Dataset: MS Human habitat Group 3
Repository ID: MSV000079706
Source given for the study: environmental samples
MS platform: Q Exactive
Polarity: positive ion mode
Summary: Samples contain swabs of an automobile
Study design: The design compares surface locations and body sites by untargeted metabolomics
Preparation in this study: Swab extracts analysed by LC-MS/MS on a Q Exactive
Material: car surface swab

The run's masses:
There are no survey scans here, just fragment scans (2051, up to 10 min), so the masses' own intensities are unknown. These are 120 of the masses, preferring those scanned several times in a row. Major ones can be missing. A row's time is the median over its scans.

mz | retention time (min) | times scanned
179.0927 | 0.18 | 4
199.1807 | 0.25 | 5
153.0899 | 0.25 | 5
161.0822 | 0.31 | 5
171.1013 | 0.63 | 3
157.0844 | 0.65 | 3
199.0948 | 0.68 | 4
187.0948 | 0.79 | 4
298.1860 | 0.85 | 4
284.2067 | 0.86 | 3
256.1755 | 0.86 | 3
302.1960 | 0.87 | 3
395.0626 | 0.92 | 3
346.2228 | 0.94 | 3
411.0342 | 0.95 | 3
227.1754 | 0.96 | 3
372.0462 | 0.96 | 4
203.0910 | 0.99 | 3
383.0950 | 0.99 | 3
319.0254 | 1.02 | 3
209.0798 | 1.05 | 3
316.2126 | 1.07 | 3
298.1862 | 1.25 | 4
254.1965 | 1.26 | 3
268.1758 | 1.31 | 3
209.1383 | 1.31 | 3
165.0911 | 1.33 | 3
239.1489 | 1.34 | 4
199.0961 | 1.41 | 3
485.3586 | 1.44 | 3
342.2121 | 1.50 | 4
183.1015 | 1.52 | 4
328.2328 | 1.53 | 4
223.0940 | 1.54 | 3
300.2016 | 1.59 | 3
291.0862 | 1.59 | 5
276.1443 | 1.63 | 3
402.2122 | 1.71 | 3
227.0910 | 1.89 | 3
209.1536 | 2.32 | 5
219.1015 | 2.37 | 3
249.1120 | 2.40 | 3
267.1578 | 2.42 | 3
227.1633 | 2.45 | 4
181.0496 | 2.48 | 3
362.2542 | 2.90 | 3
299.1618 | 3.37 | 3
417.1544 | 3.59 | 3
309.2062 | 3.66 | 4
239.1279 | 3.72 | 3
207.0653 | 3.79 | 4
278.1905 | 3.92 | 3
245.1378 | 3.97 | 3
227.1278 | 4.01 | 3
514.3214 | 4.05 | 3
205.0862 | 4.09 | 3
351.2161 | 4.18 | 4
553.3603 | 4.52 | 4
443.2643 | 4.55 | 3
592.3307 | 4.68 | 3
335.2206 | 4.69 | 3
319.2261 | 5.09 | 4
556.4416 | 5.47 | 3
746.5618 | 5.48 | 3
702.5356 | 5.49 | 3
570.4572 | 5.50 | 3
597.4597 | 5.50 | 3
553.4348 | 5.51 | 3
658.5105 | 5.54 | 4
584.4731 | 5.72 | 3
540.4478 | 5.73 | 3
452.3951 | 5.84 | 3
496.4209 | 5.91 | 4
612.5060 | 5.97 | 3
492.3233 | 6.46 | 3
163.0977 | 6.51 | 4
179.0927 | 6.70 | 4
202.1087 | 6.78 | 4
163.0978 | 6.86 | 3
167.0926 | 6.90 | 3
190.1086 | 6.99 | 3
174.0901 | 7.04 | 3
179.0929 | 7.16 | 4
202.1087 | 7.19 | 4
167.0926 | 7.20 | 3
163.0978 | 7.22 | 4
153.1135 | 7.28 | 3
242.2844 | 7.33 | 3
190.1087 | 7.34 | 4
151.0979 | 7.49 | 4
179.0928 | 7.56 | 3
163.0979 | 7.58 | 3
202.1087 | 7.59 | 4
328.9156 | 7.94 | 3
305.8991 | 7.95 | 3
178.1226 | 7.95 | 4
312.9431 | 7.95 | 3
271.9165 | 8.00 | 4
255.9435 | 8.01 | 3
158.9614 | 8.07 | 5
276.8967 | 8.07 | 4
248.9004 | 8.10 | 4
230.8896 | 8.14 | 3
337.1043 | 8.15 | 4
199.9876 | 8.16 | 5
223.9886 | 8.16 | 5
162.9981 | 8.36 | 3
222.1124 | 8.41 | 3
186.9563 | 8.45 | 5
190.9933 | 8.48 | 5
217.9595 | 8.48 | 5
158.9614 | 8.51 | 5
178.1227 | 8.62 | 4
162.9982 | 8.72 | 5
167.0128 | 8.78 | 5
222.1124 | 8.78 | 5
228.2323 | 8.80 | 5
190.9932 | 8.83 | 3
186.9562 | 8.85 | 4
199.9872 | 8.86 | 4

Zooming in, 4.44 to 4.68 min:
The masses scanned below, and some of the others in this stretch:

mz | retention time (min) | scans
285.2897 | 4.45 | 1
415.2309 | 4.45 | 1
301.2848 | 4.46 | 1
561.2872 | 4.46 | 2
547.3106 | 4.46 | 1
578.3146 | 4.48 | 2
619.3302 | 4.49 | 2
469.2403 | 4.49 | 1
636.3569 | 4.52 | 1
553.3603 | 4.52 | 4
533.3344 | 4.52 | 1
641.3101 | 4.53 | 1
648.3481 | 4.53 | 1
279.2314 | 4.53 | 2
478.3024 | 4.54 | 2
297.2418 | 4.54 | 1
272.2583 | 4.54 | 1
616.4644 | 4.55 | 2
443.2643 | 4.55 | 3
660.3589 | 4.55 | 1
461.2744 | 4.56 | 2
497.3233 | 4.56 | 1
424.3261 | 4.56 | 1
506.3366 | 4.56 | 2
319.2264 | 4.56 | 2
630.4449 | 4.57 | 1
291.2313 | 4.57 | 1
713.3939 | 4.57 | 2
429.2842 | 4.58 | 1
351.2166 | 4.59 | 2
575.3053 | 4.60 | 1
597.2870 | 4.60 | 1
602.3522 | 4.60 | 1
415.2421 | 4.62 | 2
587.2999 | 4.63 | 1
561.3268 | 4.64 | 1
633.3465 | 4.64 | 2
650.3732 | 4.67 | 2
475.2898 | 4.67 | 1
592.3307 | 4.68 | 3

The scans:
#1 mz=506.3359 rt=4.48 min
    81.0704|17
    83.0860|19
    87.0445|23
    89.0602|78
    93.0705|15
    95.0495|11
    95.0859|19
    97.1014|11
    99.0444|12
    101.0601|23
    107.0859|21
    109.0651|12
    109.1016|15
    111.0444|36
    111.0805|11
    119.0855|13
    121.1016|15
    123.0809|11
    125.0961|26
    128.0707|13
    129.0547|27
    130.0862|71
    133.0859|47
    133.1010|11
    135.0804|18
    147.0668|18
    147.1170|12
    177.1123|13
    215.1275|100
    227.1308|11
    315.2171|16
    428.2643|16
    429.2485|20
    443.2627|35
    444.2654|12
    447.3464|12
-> By mass alone: 147.1170 C11H15+, 123.0809 C8H11O+, 121.1016 C9H13+, 119.0855 C9H11+, 111.0444 C6H7O2+, 109.1016 C8H13+, 109.0651 C7H9O+, 107.0859 C8H11+, 101.0601 C5H9O2+, 99.0444 C5H7O2+, 97.1014 C7H13+, 95.0859 C7H11+, 95.0495 C6H7O+, 93.0705 C7H9+, 89.0602 C4H9O2+, 87.0445 C4H7O2+, 83.0860 C6H11+, 81.0704 C6H9+. Often a marker: 89.0602 (polyethylene glycol unit); isomers are possible.

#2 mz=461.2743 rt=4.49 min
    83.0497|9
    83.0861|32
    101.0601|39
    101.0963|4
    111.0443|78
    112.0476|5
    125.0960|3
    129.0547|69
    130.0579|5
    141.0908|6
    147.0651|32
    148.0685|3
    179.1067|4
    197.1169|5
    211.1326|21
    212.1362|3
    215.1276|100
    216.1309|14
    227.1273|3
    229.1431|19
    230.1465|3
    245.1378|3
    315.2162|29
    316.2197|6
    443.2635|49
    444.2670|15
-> Likely formula C23H40O9 ([M+H]+, ion C23H41O9+). (p = 0.86).
Annotated peaks: 83.0497 = C5H7O+ | 83.0861 = C6H11+ | 101.0601 = C5H9O2+ | 111.0443 = C6H7O2+ | 129.0547 = C6H9O3+ | 141.0908 = C8H13O2+ | 147.0651 = C6H11O4+ | 179.1067 = C11H15O2+ | 197.1169 = C11H17O3+ | 211.1326 = C12H19O3+ | 215.1276 = C11H19O4+ | 229.1431 = C12H21O4+ | 315.2162 = C17H31O5+ | 443.2635 = C23H39O8+

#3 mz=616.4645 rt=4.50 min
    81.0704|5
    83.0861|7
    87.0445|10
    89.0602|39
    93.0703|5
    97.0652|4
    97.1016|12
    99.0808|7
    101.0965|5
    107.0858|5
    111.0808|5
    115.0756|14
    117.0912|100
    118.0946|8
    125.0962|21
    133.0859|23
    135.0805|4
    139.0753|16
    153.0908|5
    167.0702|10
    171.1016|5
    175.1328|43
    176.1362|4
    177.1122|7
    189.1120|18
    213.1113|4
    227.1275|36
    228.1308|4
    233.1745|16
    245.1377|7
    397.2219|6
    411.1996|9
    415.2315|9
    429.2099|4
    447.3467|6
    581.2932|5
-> Tentatively PPG (10), CC(O)COC(C)COC(C)COC(C)COC(C)COC(C)COC(C)COC(C)COC(C)COC(C)CO or a related isomer (C30H62O11, [M+NH4]+). (p = 0.50).
Annotated peaks: 81.0704 = C6H9+ | 83.0861 = C6H11+ | 87.0445 = C4H7O2+ | 89.0602 = C4H9O2+ | 93.0703 = C7H9+ | 97.1016 = C7H13+ | 99.0808 = C6H11O+ | 101.0965 = C6H13O+ | 107.0858 = C8H11+ | 111.0808 = C7H11O+ | 115.0756 = C6H11O2+ | 117.0912 = C6H13O2+ | 125.0962 = C8H13O+ | 139.0753 = C8H11O2+ | 153.0908 = C9H13O2+ | 167.0702 = C9H11O3+ | 171.1016 = C9H15O3+ | 175.1328 = C9H19O3+ | 189.1120 = C9H17O4+ | 227.1275 = C12H19O4+ | 233.1745 = C12H25O4+ | 245.1377 = C12H21O5+
Ranked candidates for C30H62O11 [M+NH4]+: PPG (10), CC(O)COC(C)COC(C)COC(C)COC(C)COC(C)COC(C)COC(C)COC(C)COC(C)CO (0.18) | other (0.82)

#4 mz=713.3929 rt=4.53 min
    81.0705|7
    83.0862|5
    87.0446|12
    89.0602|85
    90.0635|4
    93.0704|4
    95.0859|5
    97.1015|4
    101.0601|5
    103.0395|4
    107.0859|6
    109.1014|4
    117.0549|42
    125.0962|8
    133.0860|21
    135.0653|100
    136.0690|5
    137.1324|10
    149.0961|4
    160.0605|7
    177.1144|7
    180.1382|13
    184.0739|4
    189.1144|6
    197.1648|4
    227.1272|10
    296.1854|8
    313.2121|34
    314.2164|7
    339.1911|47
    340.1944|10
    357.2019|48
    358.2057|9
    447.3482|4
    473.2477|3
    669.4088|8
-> By mass alone: 137.1324 C10H17+, 117.0549 C5H9O3+, 107.0859 C8H11+, 101.0601 C5H9O2+, 89.0602 C4H9O2+, 87.0446 C4H7O2+, 81.0705 C6H9+. Often a marker: 89.0602 (polyethylene glycol unit); isomers are possible.

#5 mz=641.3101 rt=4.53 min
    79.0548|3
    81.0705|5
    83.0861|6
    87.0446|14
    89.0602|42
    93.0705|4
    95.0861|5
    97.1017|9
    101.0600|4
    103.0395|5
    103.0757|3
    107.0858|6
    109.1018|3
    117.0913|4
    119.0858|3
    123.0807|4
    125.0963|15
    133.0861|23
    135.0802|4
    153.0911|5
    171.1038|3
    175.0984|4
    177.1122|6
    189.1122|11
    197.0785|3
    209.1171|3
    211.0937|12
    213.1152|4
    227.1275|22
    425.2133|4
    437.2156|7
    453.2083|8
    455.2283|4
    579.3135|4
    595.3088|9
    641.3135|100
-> Likely formula C30H50O13 ([M+Na]+, ion C30H50NaO13+). This ion alone may not settle the call. (p = 0.78).
Annotated peaks: 79.0548 = C6H7+ | 81.0705 = C6H9+ | 83.0861 = C6H11+ | 87.0446 = C4H7O2+ | 89.0602 = C4H9O2+ | 93.0705 = C7H9+ | 95.0861 = C7H11+ | 97.1017 = C7H13+ | 101.0600 = C5H9O2+ | 103.0395 = C4H7O3+ | 103.0757 = C5H11O2+ | 107.0858 = C8H11+ | 109.1018 = C8H13+ | 117.0913 = C6H13O2+ | 119.0858 = C9H11+ | 123.0807 = C8H11O+ | 125.0963 = C8H13O+ | 135.0802 = C9H11O+ | 153.0911 = C9H13O2+ | 189.1122 = C9H17O4+ | 197.0785 = C8H14NaO4+ | 209.1171 = C12H17O3+ | 211.0937 = C9H16NaO4+ | 227.1275 = C12H19O4+ | 425.2133 = C20H34NaO8+ | 453.2083 = C21H34NaO9+ | 579.3135 = C29H48NaO10+ | 595.3088 = C29H48NaO11+ | 641.3135 = C30H50NaO13+ (precursor)

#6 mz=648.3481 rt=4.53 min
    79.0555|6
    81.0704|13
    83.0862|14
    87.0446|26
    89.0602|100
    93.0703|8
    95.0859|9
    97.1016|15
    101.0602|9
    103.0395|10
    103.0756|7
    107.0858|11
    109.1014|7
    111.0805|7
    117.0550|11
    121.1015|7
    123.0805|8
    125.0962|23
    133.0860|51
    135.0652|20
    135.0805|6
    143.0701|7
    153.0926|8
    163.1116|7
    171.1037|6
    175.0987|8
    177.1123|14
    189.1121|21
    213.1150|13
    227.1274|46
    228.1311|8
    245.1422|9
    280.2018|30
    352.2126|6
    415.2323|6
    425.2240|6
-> By mass alone: 121.1015 C9H13+, 117.0550 C5H9O3+, 109.1014 C8H13+, 107.0858 C8H11+, 103.0756 C5H11O2+, 103.0395 C4H7O3+, 101.0602 C5H9O2+, 97.1016 C7H13+, 95.0859 C7H11+, 93.0703 C7H9+, 89.0602 C4H9O2+, 87.0446 C4H7O2+, 83.0862 C6H11+, 81.0704 C6H9+. Often a marker: 89.0602 (polyethylene glycol unit); isomers are possible.

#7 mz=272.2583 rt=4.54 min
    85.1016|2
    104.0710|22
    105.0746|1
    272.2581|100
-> [M+H]+ of C16H33NO2; probably 2-(Dodecyldimethylammonio)acetate, CCCCCCCCCCCC[N+](C)(C)CC(=O)[O-] or a near isomer. (p = 0.79). Likely class: Carboxylic acids and derivatives.
Annotated peaks: 85.1016 = C6H13+ | 104.0710 = C4H10NO2+ | 272.2581 = C16H34NO2+ (precursor)

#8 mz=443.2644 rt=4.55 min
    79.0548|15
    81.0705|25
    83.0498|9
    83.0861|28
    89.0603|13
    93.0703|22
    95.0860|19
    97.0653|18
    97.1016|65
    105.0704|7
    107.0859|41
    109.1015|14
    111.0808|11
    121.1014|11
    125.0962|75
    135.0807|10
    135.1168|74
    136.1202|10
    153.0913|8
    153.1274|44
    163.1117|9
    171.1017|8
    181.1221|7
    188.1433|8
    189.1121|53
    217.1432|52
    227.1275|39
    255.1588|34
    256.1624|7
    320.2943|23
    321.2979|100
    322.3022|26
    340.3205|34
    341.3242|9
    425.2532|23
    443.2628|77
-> Comes out with scan 2, and the two masses fit one molecule, C23H40O9, as [M+H]+ there and [M+H-H2O]+ here. The ion is then C23H39O8+.
Annotated peaks: 79.0548 = C6H7+ | 81.0705 = C6H9+ | 83.0498 = C5H7O+ | 83.0861 = C6H11+ | 89.0603 = C4H9O2+ | 93.0703 = C7H9+ | 95.0860 = C7H11+ | 97.0653 = C6H9O+ | 97.1016 = C7H13+ | 105.0704 = C8H9+ | 107.0859 = C8H11+ | 109.1015 = C8H13+ | 111.0808 = C7H11O+ | 121.1014 = C9H13+ | 125.0962 = C8H13O+ | 135.0807 = C9H11O+ | 135.1168 = C10H15+ | 153.0913 = C9H13O2+ | 153.1274 = C10H17O+ | 163.1117 = C11H15O+ | 171.1017 = C9H15O3+ | 181.1221 = C11H17O2+ | 189.1121 = C9H17O4+ | 217.1432 = C11H21O4+ | 227.1275 = C12H19O4+ | 255.1588 = C14H23O4+ | 425.2532 = C23H37O7+ | 443.2628 = C23H39O8+ (precursor)

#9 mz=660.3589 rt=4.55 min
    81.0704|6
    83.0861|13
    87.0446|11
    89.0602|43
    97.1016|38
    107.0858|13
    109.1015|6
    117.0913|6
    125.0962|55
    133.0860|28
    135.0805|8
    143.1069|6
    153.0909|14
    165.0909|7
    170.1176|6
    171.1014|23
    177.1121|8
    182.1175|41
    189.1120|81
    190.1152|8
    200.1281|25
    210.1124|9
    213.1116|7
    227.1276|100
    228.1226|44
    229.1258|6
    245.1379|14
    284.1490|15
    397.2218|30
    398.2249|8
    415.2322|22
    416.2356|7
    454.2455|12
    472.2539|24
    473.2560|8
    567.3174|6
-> Likely formula C32H53NO13 ([M+H]+, ion C32H54NO13+). (p = 0.80).
Annotated peaks: 81.0704 = C6H9+ | 83.0861 = C6H11+ | 87.0446 = C4H7O2+ | 89.0602 = C4H9O2+ | 97.1016 = C7H13+ | 107.0858 = C8H11+ | 109.1015 = C8H13+ | 117.0913 = C6H13O2+ | 125.0962 = C8H13O+ | 135.0805 = C9H11O+ | 143.1069 = C8H15O2+ | 153.0909 = C9H13O2+ | 165.0909 = C10H13O2+ | 170.1176 = C9H16NO2+ | 171.1014 = C9H15O3+ | 182.1175 = C10H16NO2+ | 189.1120 = C9H17O4+ | 200.1281 = C10H18NO3+ | 210.1124 = C11H16NO3+ | 213.1116 = C11H17O4+ | 227.1276 = C12H19O4+ | 228.1226 = C11H18NO4+ | 245.1379 = C12H21O5+ | 284.1490 = C14H22NO5+ | 397.2218 = C21H33O7+ | 415.2322 = C21H35O8+ | 454.2455 = C23H36NO8+ | 472.2539 = C23H38NO9+ | 567.3174 = C30H47O10+

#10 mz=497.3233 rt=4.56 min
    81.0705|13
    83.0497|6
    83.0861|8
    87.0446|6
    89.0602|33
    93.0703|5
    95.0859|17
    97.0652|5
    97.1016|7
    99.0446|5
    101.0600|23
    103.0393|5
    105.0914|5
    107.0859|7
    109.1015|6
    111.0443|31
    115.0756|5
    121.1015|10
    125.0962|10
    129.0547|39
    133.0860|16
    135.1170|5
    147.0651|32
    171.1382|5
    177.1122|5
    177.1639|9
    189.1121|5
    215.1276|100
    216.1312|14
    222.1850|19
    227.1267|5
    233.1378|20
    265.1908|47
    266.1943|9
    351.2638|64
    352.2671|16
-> By mass alone: 135.1170 C10H15+, 121.1015 C9H13+, 111.0443 C6H7O2+, 109.1015 C8H13+, 107.0859 C8H11+, 101.0600 C5H9O2+, 97.1016 C7H13+, 95.0859 C7H11+, 89.0602 C4H9O2+, 87.0446 C4H7O2+, 83.0861 C6H11+, 83.0497 C5H7O+, 81.0705 C6H9+. Often a marker: 89.0602 (polyethylene glycol unit); isomers are possible.

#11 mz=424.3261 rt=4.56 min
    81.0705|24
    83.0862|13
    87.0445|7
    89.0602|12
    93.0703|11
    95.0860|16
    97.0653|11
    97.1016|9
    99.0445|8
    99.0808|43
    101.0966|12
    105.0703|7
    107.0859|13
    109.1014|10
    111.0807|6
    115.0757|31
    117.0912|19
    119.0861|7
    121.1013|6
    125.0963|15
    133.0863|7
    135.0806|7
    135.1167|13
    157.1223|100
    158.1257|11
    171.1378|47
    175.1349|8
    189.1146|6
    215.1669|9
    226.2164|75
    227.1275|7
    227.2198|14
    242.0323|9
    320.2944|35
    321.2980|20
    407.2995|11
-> Tentative composition C21H46NO7+. (p = 0.71).
Annotated peaks: 81.0705 = C6H9+ | 83.0862 = C6H11+ | 87.0445 = C4H7O2+ | 89.0602 = C4H9O2+ | 93.0703 = C7H9+ | 95.0860 = C7H11+ | 97.0653 = C6H9O+ | 97.1016 = C7H13+ | 99.0445 = C5H7O2+ | 99.0808 = C6H11O+ | 101.0966 = C6H13O+ | 105.0703 = C8H9+ | 107.0859 = C8H11+ | 109.1014 = C8H13+ | 111.0807 = C7H11O+ | 115.0757 = C6H11O2+ | 117.0912 = C6H13O2+ | 119.0861 = C9H11+ | 121.1013 = C9H13+ | 125.0963 = C8H13O+ | 135.0806 = C9H11O+ | 135.1167 = C10H15+ | 157.1223 = C9H17O2+ | 171.1378 = C10H19O2+ | 226.2164 = C14H28NO+ | 227.1275 = C12H19O4+ | 407.2995 = C21H43O7+

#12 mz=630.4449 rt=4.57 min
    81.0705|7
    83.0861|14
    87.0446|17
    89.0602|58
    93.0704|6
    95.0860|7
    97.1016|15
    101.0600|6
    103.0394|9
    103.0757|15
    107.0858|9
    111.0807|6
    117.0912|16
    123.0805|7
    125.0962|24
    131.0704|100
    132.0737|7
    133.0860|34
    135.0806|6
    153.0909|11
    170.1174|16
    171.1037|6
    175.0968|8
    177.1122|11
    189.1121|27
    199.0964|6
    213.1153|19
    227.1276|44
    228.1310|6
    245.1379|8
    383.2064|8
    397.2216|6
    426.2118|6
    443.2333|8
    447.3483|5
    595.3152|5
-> Likely formula C30H60O12 ([M+NH4]+, ion C30H64NO12+). This scan alone may not settle the call. (p = 0.80).
Annotated peaks: 81.0705 = C6H9+ | 83.0861 = C6H11+ | 87.0446 = C4H7O2+ | 89.0602 = C4H9O2+ | 93.0704 = C7H9+ | 95.0860 = C7H11+ | 97.1016 = C7H13+ | 101.0600 = C5H9O2+ | 103.0394 = C4H7O3+ | 103.0757 = C5H11O2+ | 107.0858 = C8H11+ | 111.0807 = C7H11O+ | 117.0912 = C6H13O2+ | 123.0805 = C8H11O+ | 125.0962 = C8H13O+ | 131.0704 = C6H11O3+ | 135.0806 = C9H11O+ | 153.0909 = C9H13O2+ | 170.1174 = C9H16NO2+ | 175.0968 = C8H15O4+ | 189.1121 = C9H17O4+ | 199.0964 = C10H15O4+ | 213.1153 = C14H15NO+• | 227.1276 = C12H19O4+ | 245.1379 = C12H21O5+
Ranked candidates for C30H60O12 [M+NH4]+: CC(O)COC(C)COC(C)COC(C)COC(C)COC(C)COC(C)COC(C)COC(C)COC(C)C(=O)O (in silico) (0.07) | CC(O)COC(C)COC(C)COC(C)COC(C)COC(C)COC(C)COC(C)COC(C)COCCC(=O)O (0.05) | other (0.88)

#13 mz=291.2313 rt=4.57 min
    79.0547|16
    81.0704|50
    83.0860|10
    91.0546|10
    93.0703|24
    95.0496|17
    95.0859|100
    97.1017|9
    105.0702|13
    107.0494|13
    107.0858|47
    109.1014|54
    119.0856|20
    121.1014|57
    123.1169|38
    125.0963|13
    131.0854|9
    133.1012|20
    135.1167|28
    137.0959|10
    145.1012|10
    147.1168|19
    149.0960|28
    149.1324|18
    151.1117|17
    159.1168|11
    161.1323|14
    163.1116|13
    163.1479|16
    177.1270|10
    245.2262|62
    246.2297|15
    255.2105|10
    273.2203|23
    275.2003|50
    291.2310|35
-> Ion formula C19H31O2+; adduct and structure open. (p = 1.00).
Annotated peaks: 79.0547 = C6H7+ | 81.0704 = C6H9+ | 83.0860 = C6H11+ | 91.0546 = C7H7+ | 93.0703 = C7H9+ | 95.0496 = C6H7O+ | 95.0859 = C7H11+ | 97.1017 = C7H13+ | 105.0702 = C8H9+ | 107.0494 = C7H7O+ | 107.0858 = C8H11+ | 109.1014 = C8H13+ | 119.0856 = C9H11+ | 121.1014 = C9H13+ | 123.1169 = C9H15+ | 125.0963 = C8H13O+ | 131.0854 = C10H11+ | 135.1167 = C10H15+ | 137.0959 = C9H13O+ | 145.1012 = C11H13+ | 147.1168 = C11H15+ | 149.0960 = C10H13O+ | 149.1324 = C11H17+ | 151.1117 = C10H15O+ | 159.1168 = C12H15+ | 161.1323 = C12H17+ | 163.1116 = C11H15O+ | 163.1479 = C12H19+ | 177.1270 = C12H17O+ | 245.2262 = C18H29+ | 255.2105 = C19H27+ | 273.2203 = C19H29O+ | 275.2003 = C18H27O2+ | 291.2310 = C19H31O2+ (precursor)

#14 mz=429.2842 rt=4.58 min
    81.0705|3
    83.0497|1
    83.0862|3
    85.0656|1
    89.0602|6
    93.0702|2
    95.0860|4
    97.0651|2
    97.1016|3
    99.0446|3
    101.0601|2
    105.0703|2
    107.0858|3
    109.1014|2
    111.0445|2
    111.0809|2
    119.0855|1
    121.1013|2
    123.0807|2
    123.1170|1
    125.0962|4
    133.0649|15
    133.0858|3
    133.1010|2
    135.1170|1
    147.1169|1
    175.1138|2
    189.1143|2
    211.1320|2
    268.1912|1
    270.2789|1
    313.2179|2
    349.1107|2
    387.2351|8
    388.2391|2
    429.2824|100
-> Likely formula C21H42O7 ([M+Na]+, ion C21H42NaO7+). This ion alone may not settle the call. (p = 0.76).
Annotated peaks: 81.0705 = C6H9+ | 83.0497 = C5H7O+ | 83.0862 = C6H11+ | 85.0656 = C5H9O+ | 89.0602 = C4H9O2+ | 93.0702 = C7H9+ | 95.0860 = C7H11+ | 97.0651 = C6H9O+ | 97.1016 = C7H13+ | 99.0446 = C5H7O2+ | 101.0601 = C5H9O2+ | 105.0703 = C8H9+ | 107.0858 = C8H11+ | 109.1014 = C8H13+ | 111.0445 = C6H7O2+ | 111.0809 = C7H11O+ | 119.0855 = C9H11+ | 121.1013 = C9H13+ | 123.0807 = C8H11O+ | 123.1170 = C9H15+ | 125.0962 = C8H13O+ | 133.0649 = C9H9O+ | 135.1170 = C10H15+ | 147.1169 = C11H15+ | 387.2351 = C18H36NaO7+ | 429.2824 = C21H42NaO7+ (precursor)

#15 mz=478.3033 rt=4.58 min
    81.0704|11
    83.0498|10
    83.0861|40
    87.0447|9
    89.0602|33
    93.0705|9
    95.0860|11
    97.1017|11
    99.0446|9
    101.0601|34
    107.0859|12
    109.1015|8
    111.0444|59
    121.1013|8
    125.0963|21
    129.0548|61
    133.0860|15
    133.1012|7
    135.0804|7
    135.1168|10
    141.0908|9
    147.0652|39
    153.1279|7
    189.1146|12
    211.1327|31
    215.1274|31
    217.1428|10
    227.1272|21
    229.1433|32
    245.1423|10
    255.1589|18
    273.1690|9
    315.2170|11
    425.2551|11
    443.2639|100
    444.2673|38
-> Elutes with scan 2, and the two masses fit one molecule, C23H40O9, as [M+H]+ there and [M+NH4]+ here. So this ion is probably C23H44NO9+.
Annotated peaks: 81.0704 = C6H9+ | 83.0498 = C5H7O+ | 83.0861 = C6H11+ | 87.0447 = C4H7O2+ | 89.0602 = C4H9O2+ | 93.0705 = C7H9+ | 95.0860 = C7H11+ | 97.1017 = C7H13+ | 99.0446 = C5H7O2+ | 101.0601 = C5H9O2+ | 107.0859 = C8H11+ | 109.1015 = C8H13+ | 111.0444 = C6H7O2+ | 121.1013 = C9H13+ | 125.0963 = C8H13O+ | 129.0548 = C6H9O3+ | 135.0804 = C9H11O+ | 135.1168 = C10H15+ | 141.0908 = C8H13O2+ | 147.0652 = C6H11O4+ | 153.1279 = C10H17O+ | 189.1146 = C12H15NO+• | 211.1327 = C12H19O3+ | 215.1274 = C11H19O4+ | 217.1428 = C11H21O4+ | 227.1272 = C12H19O4+ | 229.1433 = C12H21O4+ | 245.1423 = C15H19NO2+• | 255.1589 = C14H23O4+ | 273.1690 = C14H25O5+ | 315.2170 = C17H31O5+ | 425.2551 = C23H37O7+ | 443.2639 = C23H39O8+

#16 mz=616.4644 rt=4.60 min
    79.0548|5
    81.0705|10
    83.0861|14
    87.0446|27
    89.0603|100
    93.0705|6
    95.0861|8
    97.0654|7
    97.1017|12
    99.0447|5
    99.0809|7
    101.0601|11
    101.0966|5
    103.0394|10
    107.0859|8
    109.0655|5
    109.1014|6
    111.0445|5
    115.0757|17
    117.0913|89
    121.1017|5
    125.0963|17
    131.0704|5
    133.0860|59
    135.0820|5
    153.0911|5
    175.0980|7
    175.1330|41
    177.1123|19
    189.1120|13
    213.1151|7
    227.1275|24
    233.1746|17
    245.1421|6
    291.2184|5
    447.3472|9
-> Tentatively PPG (10), CC(O)COC(C)COC(C)COC(C)COC(C)COC(C)COC(C)COC(C)COC(C)COC(C)CO or a related isomer (C30H62O11, [M+NH4]+). (p = 0.51).
Annotated peaks: 79.0548 = C6H7+ | 81.0705 = C6H9+ | 83.0861 = C6H11+ | 87.0446 = C4H7O2+ | 89.0603 = C4H9O2+ | 93.0705 = C7H9+ | 95.0861 = C7H11+ | 97.0654 = C6H9O+ | 97.1017 = C7H13+ | 99.0447 = C5H7O2+ | 99.0809 = C6H11O+ | 101.0601 = C5H9O2+ | 101.0966 = C6H13O+ | 103.0394 = C4H7O3+ | 107.0859 = C8H11+ | 109.0655 = C7H9O+ | 109.1014 = C8H13+ | 111.0445 = C6H7O2+ | 115.0757 = C6H11O2+ | 117.0913 = C6H13O2+ | 121.1017 = C9H13+ | 125.0963 = C8H13O+ | 131.0704 = C6H11O3+ | 153.0911 = C9H13O2+ | 175.1330 = C9H19O3+ | 189.1120 = C9H17O4+ | 227.1275 = C12H19O4+ | 233.1746 = C12H25O4+ | 291.2184 = C15H31O5+
Ranked candidates for C30H62O11 [M+NH4]+: PPG (10), CC(O)COC(C)COC(C)COC(C)COC(C)COC(C)COC(C)COC(C)COC(C)COC(C)CO (0.18) | other (0.82)

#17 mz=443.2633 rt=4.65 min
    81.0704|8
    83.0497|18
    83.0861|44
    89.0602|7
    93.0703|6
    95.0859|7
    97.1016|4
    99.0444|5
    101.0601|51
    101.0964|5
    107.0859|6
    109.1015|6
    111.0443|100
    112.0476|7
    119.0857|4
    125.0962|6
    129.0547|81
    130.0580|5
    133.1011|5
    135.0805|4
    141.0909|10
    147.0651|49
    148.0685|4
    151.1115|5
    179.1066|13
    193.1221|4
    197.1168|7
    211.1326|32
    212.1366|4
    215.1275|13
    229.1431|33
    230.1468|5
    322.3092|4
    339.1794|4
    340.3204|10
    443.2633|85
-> Comes out with scan 2, and the two masses fit one molecule, C23H40O9, as [M+H]+ there and [M+H-H2O]+ here. So this ion is probably C23H39O8+.
Annotated peaks: 81.0704 = C6H9+ | 83.0497 = C5H7O+ | 83.0861 = C6H11+ | 89.0602 = C4H9O2+ | 93.0703 = C7H9+ | 95.0859 = C7H11+ | 97.1016 = C7H13+ | 99.0444 = C5H7O2+ | 101.0601 = C5H9O2+ | 101.0964 = C6H13O+ | 107.0859 = C8H11+ | 109.1015 = C8H13+ | 111.0443 = C6H7O2+ | 119.0857 = C9H11+ | 125.0962 = C8H13O+ | 129.0547 = C6H9O3+ | 135.0805 = C9H11O+ | 141.0909 = C8H13O2+ | 147.0651 = C6H11O4+ | 151.1115 = C10H15O+ | 179.1066 = C11H15O2+ | 193.1221 = C12H17O2+ | 197.1168 = C11H17O3+ | 211.1326 = C12H19O3+ | 215.1275 = C11H19O4+ | 229.1431 = C12H21O4+ | 339.1794 = C18H27O6+ | 443.2633 = C23H39O8+ (precursor)
Ranked candidates for C23H38O8 [M+H]+: CC1(C)COC(=O)CCCCC(=O)OCCCCCCOC(=O)CCCCC(=O)OC1 (0.15) | CC1(C)CCOC(=O)CCCCC(=O)OCC(C)(C)COC(=O)CCCCC(=O)OC1 (in silico) (0.11) | other (0.74)

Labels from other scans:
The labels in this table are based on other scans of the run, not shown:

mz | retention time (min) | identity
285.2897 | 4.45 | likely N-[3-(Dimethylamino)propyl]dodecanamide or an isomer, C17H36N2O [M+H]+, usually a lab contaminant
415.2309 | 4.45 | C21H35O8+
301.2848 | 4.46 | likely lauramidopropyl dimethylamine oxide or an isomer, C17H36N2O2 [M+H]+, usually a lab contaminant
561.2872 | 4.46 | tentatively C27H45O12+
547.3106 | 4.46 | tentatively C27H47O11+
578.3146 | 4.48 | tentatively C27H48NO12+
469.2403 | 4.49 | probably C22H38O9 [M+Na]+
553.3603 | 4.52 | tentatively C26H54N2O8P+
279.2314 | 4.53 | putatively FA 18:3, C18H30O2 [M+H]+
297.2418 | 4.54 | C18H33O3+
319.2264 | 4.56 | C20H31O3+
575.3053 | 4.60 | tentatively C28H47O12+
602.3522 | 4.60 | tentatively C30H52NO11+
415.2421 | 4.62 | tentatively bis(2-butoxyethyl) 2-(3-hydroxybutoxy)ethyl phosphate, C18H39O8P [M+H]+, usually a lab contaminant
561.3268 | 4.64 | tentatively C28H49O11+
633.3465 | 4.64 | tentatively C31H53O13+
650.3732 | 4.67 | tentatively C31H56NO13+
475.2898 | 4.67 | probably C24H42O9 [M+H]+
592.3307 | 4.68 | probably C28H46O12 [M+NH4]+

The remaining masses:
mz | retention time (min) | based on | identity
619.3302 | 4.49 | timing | probably [M+H]+ of the molecule that gives 641.3101 (C30H50O13)
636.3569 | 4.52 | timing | probably [M+NH4]+ of the molecule that gives 641.3101 (C30H50O13)
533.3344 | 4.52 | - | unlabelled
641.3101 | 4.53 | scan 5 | probably C30H50O13 [M+Na]+
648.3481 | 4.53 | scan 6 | unlabelled
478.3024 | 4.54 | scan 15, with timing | probably [M+NH4]+ of the molecule that gives 461.2744 (C23H40O9)
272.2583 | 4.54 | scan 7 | likely 2-(Dodecyldimethylammonio)acetate or an isomer, C16H33NO2 [M+H]+, usually a lab contaminant
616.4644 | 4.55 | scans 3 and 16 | tentatively PPG (10) or an isomer, C30H62O11 [M+NH4]+, usually a lab contaminant
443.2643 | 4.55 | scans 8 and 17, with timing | probably [M+H-H2O]+ of the molecule that gives 461.2744 (C23H40O9)
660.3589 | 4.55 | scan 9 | probably C32H53NO13 [M+H]+
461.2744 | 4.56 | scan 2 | probably C23H40O9 [M+H]+
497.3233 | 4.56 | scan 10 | unlabelled
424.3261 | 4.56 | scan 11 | tentatively C21H46NO7+
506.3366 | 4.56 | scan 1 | unlabelled
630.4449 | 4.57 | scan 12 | probably C30H60O12 [M+NH4]+
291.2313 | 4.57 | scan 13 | C19H31O2+
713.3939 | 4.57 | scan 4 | unlabelled
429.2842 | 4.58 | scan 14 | probably C21H42O7 [M+Na]+
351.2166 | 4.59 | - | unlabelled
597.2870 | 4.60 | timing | probably [M+Na]+ of the molecule that gives 592.3307 (C28H46O12)
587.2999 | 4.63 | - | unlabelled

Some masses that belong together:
- At 4.53 min, 3 masses probably come from one molecule, C30H50O13: 641.3101 [M+Na]+, 619.3302 [M+H]+ and 636.3569 [M+NH4]+.
- At 4.56 min, 3 masses probably come from one molecule, C23H40O9: 461.2744 [M+H]+, 478.3024 [M+NH4]+ and 443.2643 [M+H-H2O]+.
- At 4.68 min, 2 masses probably come from one molecule, C28H46O12: 592.3307 [M+NH4]+ and 597.2870 [M+Na]+.